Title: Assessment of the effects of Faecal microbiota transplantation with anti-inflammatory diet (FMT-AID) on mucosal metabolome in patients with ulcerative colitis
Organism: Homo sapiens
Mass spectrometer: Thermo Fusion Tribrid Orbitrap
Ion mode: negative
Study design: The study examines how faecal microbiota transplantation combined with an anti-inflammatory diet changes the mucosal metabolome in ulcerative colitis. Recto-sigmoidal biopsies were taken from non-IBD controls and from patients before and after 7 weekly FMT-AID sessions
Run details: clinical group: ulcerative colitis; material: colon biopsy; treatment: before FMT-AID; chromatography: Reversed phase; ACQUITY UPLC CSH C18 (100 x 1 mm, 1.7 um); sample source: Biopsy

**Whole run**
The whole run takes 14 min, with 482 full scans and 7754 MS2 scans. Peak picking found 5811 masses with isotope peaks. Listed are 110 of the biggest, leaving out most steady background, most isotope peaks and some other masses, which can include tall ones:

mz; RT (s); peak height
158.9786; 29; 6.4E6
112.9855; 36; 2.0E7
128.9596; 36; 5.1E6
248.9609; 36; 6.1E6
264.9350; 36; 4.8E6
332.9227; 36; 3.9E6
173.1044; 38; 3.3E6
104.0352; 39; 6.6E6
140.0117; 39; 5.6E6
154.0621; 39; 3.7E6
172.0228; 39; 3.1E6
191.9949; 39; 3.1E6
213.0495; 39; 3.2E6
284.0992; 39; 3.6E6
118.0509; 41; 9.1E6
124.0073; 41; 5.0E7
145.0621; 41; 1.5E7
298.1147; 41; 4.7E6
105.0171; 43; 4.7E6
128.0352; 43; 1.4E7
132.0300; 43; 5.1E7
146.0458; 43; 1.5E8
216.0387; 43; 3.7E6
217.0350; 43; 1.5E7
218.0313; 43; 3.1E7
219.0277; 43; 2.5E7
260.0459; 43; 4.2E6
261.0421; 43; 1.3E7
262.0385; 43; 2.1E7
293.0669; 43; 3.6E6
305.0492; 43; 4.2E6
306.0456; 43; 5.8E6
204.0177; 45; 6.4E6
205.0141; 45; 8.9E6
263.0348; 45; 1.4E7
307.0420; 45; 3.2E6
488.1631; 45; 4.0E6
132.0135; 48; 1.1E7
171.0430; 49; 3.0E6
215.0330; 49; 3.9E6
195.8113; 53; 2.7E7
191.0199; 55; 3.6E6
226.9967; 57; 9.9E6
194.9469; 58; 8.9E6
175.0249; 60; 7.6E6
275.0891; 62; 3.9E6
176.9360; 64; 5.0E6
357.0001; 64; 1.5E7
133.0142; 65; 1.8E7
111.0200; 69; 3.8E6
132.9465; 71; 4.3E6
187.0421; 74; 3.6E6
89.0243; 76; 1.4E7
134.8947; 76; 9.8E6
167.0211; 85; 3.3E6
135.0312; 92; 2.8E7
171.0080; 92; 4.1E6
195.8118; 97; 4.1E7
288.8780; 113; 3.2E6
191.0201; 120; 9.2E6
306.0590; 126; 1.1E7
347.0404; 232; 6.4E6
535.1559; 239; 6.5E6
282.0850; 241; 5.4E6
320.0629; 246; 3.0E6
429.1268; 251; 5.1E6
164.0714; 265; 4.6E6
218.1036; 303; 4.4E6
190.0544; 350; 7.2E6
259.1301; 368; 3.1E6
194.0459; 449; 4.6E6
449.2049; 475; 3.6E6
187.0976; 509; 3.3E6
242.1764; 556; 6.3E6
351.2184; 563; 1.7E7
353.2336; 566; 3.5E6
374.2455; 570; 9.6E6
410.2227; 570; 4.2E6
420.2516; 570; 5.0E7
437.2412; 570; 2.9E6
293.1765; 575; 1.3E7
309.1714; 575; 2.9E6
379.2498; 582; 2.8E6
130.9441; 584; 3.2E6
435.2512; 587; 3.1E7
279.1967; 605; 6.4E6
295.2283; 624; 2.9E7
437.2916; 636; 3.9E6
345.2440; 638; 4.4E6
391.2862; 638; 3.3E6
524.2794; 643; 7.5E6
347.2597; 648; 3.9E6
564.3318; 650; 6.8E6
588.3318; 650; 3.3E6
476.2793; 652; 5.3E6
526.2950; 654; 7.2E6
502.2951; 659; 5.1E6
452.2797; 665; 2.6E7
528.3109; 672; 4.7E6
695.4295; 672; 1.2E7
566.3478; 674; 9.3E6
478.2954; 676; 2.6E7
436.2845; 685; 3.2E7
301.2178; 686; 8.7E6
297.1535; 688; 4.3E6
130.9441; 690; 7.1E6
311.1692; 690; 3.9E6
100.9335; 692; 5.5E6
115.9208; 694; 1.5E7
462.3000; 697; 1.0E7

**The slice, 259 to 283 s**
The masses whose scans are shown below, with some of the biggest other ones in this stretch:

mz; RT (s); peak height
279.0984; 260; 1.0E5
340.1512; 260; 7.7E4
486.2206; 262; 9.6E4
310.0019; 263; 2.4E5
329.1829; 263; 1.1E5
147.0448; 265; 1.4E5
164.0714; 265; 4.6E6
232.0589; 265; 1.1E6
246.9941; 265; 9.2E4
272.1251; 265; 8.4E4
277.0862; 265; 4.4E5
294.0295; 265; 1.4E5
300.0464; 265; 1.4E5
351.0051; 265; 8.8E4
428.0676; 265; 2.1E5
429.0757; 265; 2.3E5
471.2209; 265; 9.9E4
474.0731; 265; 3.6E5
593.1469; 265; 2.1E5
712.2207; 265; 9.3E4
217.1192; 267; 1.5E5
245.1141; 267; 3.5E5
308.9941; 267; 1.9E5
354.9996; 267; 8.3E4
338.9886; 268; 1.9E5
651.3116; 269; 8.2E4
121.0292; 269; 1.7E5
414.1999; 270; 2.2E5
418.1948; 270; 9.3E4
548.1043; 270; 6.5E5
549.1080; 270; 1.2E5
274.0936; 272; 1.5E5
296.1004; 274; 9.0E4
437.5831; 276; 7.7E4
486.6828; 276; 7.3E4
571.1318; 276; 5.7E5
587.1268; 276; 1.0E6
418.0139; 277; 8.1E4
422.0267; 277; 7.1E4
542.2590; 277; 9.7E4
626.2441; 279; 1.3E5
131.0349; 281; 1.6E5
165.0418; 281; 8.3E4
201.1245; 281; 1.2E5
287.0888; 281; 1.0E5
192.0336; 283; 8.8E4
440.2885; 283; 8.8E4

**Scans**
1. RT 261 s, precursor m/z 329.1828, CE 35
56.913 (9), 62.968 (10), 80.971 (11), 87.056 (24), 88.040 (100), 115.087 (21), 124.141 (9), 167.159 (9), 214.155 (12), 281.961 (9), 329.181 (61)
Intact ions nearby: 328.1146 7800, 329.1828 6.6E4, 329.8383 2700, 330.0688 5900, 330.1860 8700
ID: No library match. Formula candidates: C14H25N4O5-, score 0.18.

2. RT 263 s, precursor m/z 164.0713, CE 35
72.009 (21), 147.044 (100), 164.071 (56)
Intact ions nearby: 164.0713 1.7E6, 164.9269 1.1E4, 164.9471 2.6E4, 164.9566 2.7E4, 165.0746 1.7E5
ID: Phenylalanine, NC(Cc1ccccc1)C(=O)O; C9H11NO2, [M-H]-. No standard was run. Estimated probability 0.97.
Ranked candidates for C9H11NO2 [M-H]-: Phenylalanine, NC(Cc1ccccc1)C(=O)O: 0.97 | other: 0.03
Annotated peaks: 72.009: C2H2NO2- (loss of C7H8) | 147.044: C9H7O2- (loss of NH3) | 164.071: precursor

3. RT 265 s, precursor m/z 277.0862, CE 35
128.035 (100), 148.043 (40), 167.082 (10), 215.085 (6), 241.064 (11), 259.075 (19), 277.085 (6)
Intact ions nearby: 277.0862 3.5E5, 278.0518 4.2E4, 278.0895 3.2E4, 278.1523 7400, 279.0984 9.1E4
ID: gamma-Glutamylmethionine, C10H18N2O5S, [M-H]-, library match (level 2). SMILES CSCCC(N=C(O)CCC(N)C(=O)O)C(=O)O.
Annotated peaks: 128.035: C5H6NO3- | 148.043: C5H10NO2S- | 167.082: C8H11N2O2- | 215.085: C9H15N2O2S- (loss of CH2O3) | 241.064: C10H13N2O3S- (loss of 2 H2O) | 259.075: C10H15N2O4S- (loss of H2O) | 277.085: precursor

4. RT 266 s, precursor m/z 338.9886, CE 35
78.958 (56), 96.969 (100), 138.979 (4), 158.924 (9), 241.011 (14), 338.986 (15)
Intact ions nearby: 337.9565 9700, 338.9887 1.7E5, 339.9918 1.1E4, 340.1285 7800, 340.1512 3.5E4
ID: Likely formula C6H14O12P2 ([M-H]-, ion C6H13O12P2-). Estimated probability 0.99. Class: Organooxygen compounds.
Annotated peaks: 78.958: O3P- | 96.969: H2O4P- | 138.979: C2H4O5P- | 241.011: C6H10O8P- (loss of H3PO4) | 338.986: precursor

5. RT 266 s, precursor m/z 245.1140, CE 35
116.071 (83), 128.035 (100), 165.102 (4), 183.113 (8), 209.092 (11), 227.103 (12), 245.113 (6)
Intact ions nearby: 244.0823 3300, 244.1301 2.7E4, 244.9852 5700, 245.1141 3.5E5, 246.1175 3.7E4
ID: The ion is C10H17N2O5-. Estimated probability 1.00.
Annotated peaks: 116.071: C5H10NO2- | 128.035: C5H6NO3- | 165.102: C9H13N2O- (loss of CH4O4) | 183.113: C9H15N2O2- (loss of CH2O3) | 209.092: C10H13N2O3- (loss of 2 H2O) | 227.103: C10H15N2O4- (loss of H2O) | 245.113: precursor

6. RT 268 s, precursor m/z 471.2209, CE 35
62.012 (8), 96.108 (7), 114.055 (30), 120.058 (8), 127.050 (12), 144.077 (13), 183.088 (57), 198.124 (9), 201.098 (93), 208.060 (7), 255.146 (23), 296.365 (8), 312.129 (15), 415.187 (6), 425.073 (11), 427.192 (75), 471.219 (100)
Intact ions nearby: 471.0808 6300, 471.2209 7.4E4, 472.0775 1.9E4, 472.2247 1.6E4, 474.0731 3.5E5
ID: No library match. No confident formula.

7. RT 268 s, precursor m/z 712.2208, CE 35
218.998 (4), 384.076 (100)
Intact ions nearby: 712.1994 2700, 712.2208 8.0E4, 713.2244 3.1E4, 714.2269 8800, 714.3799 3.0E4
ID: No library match. Formula candidates: C30H38N3O17-, score 0.17.

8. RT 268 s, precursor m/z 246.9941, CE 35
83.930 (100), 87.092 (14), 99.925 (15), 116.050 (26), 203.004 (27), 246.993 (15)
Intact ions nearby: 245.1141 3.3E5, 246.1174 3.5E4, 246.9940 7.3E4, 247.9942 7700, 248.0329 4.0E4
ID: Likely inorganic or metal-containing ion. Estimated probability 0.80.

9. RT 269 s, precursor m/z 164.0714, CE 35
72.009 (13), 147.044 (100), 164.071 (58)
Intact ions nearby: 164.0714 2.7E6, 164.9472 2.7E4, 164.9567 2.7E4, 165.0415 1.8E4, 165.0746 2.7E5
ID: Phenylalanine, NC(Cc1ccccc1)C(=O)O; C9H11NO2, [M-H]-. No standard was run. Estimated probability 0.97. Class: Carboxylic acids and derivatives.
Ranked candidates for C9H11NO2 [M-H]-: Phenylalanine, NC(Cc1ccccc1)C(=O)O: 0.97 | other: 0.03
Annotated peaks: 72.009: C2H2NO2- (loss of C7H8) | 147.044: C9H7O2- (loss of NH3) | 164.071: precursor

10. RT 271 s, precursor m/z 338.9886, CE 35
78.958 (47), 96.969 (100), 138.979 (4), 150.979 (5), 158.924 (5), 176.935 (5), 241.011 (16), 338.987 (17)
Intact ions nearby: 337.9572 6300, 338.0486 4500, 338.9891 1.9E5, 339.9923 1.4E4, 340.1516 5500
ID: Likely formula C6H14O12P2 ([M-H]-, ion C6H13O12P2-). Estimated probability 0.99.
Annotated peaks: 78.958: O3P- | 96.969: H2O4P- | 138.979: C2H4O5P- | 150.979: C3H4O5P- | 241.011: C6H10O8P- (loss of H3PO4) | 338.987: precursor

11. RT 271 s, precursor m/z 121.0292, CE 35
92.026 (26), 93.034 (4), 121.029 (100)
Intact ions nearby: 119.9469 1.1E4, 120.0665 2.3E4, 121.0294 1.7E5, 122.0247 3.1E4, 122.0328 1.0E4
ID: Likely formula C7H6O2 ([M-H]-, ion C7H5O2-). Estimated probability 1.00. Class: Organooxygen compounds.
Ranked candidates for C7H6O2 [M-H]-: 4-hydroxybenzaldehyde, O=Cc1ccc(O)cc1: 0.49 | 3-Hydroxybenzaldehyde, O=Cc1cccc(O)c1: 0.15 | 5-(hydroxymethylidene)cyclopenta-1,3-diene-1-carbaldehyde, O=CC1=CC=CC1=CO: 0.03 | other: 0.33
Annotated peaks: 92.026: C6H4O-• | 93.034: C6H5O- (loss of CO) | 121.029: precursor

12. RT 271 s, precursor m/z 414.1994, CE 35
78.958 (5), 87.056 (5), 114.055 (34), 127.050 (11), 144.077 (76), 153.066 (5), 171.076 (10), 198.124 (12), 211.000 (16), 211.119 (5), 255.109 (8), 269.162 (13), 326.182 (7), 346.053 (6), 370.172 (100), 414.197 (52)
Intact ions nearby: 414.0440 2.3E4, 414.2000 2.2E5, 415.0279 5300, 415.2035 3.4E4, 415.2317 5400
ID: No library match. No confident formula.

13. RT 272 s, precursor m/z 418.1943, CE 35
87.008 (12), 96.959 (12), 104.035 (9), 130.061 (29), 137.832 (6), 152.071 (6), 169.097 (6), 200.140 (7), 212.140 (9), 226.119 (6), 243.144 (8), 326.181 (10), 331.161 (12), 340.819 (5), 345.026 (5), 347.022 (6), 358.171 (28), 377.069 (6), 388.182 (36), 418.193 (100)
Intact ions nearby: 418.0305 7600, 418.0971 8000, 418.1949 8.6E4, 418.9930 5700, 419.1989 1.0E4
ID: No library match. Formula candidates: C18H33N3O4PS-, score 0.38. Losses from the precursor: C2H4O2 to 358.171.

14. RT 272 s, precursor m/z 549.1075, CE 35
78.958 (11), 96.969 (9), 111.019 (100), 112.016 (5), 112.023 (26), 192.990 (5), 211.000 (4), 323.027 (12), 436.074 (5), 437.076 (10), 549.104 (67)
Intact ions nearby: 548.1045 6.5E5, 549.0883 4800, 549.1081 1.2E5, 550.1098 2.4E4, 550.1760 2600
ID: Tentative composition C18H23N5O13P-. The selected precursor is its M+1 isotope peak. Estimated probability 0.72.

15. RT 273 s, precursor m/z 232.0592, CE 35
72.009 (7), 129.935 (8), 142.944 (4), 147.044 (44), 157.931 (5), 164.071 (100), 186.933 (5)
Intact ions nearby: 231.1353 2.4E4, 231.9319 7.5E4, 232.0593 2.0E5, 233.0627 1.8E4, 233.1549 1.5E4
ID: Elutes with scan 2, and the two masses fit one molecule, C9H11NO2, as [M-H]- there and [M-H+HCOONa]- here. Phenylalanine, NC(Cc1ccccc1)C(=O)O; C9H11NO2, [M-H+HCOONa]-. No standard was run. Estimated probability 0.91. Class: Carboxylic acids and derivatives. Another ion of the same compound would help confirm this.
Annotated peaks: 72.009: C2H2NO2- | 147.044: C9H7O2- (loss of CH4NNaO2) | 164.071: C9H10NO2- (loss of CHNaO2)

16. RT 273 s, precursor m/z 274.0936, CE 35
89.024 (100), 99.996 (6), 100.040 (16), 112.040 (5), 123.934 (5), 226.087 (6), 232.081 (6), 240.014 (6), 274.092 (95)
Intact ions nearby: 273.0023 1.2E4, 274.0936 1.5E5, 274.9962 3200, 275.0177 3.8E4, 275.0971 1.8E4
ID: Likely formula C11H17NO7 ([M-H]-, ion C11H16NO7-). Estimated probability 0.94.
Ranked candidates for C11H17NO7 [M-H]-: CC(O)=NC1C2OCC(O2)C(O)C1OC(C)C(=O)O: 0.43 | CC(=O)NC1C2COC(O2)C(O)C1OC(C)C(=O)O: 0.06 | other: 0.51
Annotated peaks: 89.024: C3H5O3- | 100.040: C4H6NO2- | 112.040: C5H6NO2- | 232.081: C9H14NO6- (loss of C2H2O) | 274.092: precursor

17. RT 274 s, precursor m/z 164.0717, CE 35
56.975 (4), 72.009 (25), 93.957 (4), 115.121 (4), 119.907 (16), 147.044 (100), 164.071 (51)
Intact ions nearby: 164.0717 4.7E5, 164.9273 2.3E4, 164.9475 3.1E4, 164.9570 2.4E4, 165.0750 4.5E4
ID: Phenylalanine, NC(Cc1ccccc1)C(=O)O; C9H11NO2, [M-H]-. No standard was run. Estimated probability 0.99. Class: Carboxylic acids and derivatives.
Ranked candidates for C9H11NO2 [M-H]-: Phenylalanine, NC(Cc1ccccc1)C(=O)O: 0.99 | other: 0.01
Annotated peaks: 72.009: C2H2NO2- (loss of C7H8) | 147.044: C9H7O2- (loss of NH3) | 164.071: precursor

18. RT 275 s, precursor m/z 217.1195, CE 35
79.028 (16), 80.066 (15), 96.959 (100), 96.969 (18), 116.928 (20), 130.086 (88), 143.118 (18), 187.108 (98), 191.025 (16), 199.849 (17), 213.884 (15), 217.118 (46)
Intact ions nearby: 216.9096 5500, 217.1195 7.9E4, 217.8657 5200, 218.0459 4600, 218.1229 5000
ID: Tentative composition C9H17N2O4-. This scan alone may not settle the call.

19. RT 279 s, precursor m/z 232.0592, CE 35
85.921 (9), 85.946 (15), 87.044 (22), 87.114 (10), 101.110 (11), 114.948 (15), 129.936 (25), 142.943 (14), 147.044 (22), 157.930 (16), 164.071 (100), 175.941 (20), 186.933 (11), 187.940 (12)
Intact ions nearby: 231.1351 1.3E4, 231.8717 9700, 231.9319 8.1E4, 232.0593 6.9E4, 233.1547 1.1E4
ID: This mass peaks at the same time as that of scan 2, and together they fit one molecule, C9H11NO2, as [M-H]- there and [M-H+HCOONa]- here. Phenylalanine, NC(Cc1ccccc1)C(=O)O; C9H11NO2, [M-H+HCOONa]-. No standard was run. Another ion of the same compound would help confirm this. Estimated probability 0.90.
Annotated peaks: 87.044: C4H7O2- | 147.044: C9H7O2- (loss of CH4NNaO2) | 164.071: C9H10NO2- (loss of CHNaO2)

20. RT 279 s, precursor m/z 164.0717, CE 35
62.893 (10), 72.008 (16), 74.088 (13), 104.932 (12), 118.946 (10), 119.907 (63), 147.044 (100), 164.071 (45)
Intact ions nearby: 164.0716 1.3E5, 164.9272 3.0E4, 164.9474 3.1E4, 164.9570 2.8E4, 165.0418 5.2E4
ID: Phenylalanine, NC(Cc1ccccc1)C(=O)O; C9H11NO2, [M-H]-. No standard was run. Estimated probability 0.96. Class: Carboxylic acids and derivatives.
Ranked candidates for C9H11NO2 [M-H]-: Phenylalanine, NC(Cc1ccccc1)C(=O)O: 0.96 | other: 0.04
Annotated peaks: 72.008: C2H2NO2- (loss of C7H8) | 147.044: C9H7O2- (loss of NH3) | 164.071: precursor

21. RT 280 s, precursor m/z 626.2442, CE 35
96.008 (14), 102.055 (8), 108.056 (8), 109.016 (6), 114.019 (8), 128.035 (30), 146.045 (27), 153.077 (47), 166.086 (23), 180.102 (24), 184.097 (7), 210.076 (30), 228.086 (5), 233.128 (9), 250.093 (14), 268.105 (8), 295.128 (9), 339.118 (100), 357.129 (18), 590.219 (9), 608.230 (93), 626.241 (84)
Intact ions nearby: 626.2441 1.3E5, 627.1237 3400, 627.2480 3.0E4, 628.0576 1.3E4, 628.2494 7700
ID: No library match. No confident formula. Losses from the precursor: H2O to 608.230.

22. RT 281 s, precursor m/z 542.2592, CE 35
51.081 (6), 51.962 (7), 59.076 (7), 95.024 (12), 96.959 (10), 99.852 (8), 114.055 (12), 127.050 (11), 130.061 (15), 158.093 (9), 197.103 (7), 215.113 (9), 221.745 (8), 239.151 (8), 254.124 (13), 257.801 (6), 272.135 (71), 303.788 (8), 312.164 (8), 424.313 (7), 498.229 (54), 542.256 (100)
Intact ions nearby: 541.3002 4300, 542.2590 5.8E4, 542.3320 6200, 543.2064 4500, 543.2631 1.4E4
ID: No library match. No confident formula.

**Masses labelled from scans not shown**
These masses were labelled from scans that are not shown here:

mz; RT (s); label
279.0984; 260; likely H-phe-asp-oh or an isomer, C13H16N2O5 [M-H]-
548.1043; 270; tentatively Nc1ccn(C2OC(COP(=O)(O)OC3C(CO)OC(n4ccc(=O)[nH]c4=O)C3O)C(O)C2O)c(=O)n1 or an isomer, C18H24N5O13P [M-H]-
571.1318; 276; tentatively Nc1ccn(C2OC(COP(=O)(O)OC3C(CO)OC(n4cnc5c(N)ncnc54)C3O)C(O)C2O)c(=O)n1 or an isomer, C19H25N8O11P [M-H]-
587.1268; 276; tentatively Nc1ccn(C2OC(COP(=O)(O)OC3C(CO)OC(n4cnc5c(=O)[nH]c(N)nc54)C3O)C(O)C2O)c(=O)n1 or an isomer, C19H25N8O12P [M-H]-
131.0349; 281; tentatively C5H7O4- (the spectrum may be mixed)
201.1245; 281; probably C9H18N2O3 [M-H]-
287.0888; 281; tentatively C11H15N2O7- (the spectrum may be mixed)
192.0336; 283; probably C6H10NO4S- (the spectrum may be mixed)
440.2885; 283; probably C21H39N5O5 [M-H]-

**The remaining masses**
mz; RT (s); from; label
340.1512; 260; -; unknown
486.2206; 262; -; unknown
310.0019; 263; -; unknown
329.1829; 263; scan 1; unknown
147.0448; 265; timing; probably an in-source fragment of the molecule that gives 164.0714 (Phenylalanine)
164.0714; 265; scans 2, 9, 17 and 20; Phenylalanine, C9H11NO2 [M-H]-
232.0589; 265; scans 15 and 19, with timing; probably [M-H+HCOONa]- of the molecule that gives 164.0714 (Phenylalanine)
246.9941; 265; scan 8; probably an inorganic or metal-containing ion
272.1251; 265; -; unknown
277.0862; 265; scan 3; putatively gamma-Glutamylmethionine, C10H18N2O5S [M-H]-
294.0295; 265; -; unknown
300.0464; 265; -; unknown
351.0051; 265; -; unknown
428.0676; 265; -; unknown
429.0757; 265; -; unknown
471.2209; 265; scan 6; unknown
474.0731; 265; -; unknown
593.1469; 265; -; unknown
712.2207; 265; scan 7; unknown
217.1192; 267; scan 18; tentatively C9H17N2O4-
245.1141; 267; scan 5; C10H17N2O5-
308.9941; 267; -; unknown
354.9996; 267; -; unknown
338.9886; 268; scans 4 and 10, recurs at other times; probably C6H14O12P2 [M-H]- (perhaps background, or a peak's tail)
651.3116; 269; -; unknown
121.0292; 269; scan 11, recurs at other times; probably C7H6O2 [M-H]- (perhaps background, or a peak's tail)
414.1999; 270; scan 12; unknown
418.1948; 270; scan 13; unknown
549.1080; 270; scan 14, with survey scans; probably an isotope peak of 548.1043
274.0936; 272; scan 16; probably C11H17NO7 [M-H]-
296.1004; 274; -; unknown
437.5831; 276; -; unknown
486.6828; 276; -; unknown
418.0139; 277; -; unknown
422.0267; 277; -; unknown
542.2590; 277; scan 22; unknown
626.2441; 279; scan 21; unknown
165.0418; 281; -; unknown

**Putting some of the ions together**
- At 265 s, 3 masses probably come from one molecule, Phenylalanine (C9H11NO2): 164.0714 [M-H]-, 232.0589 [M-H+HCOONa]- and 147.0448 fragment.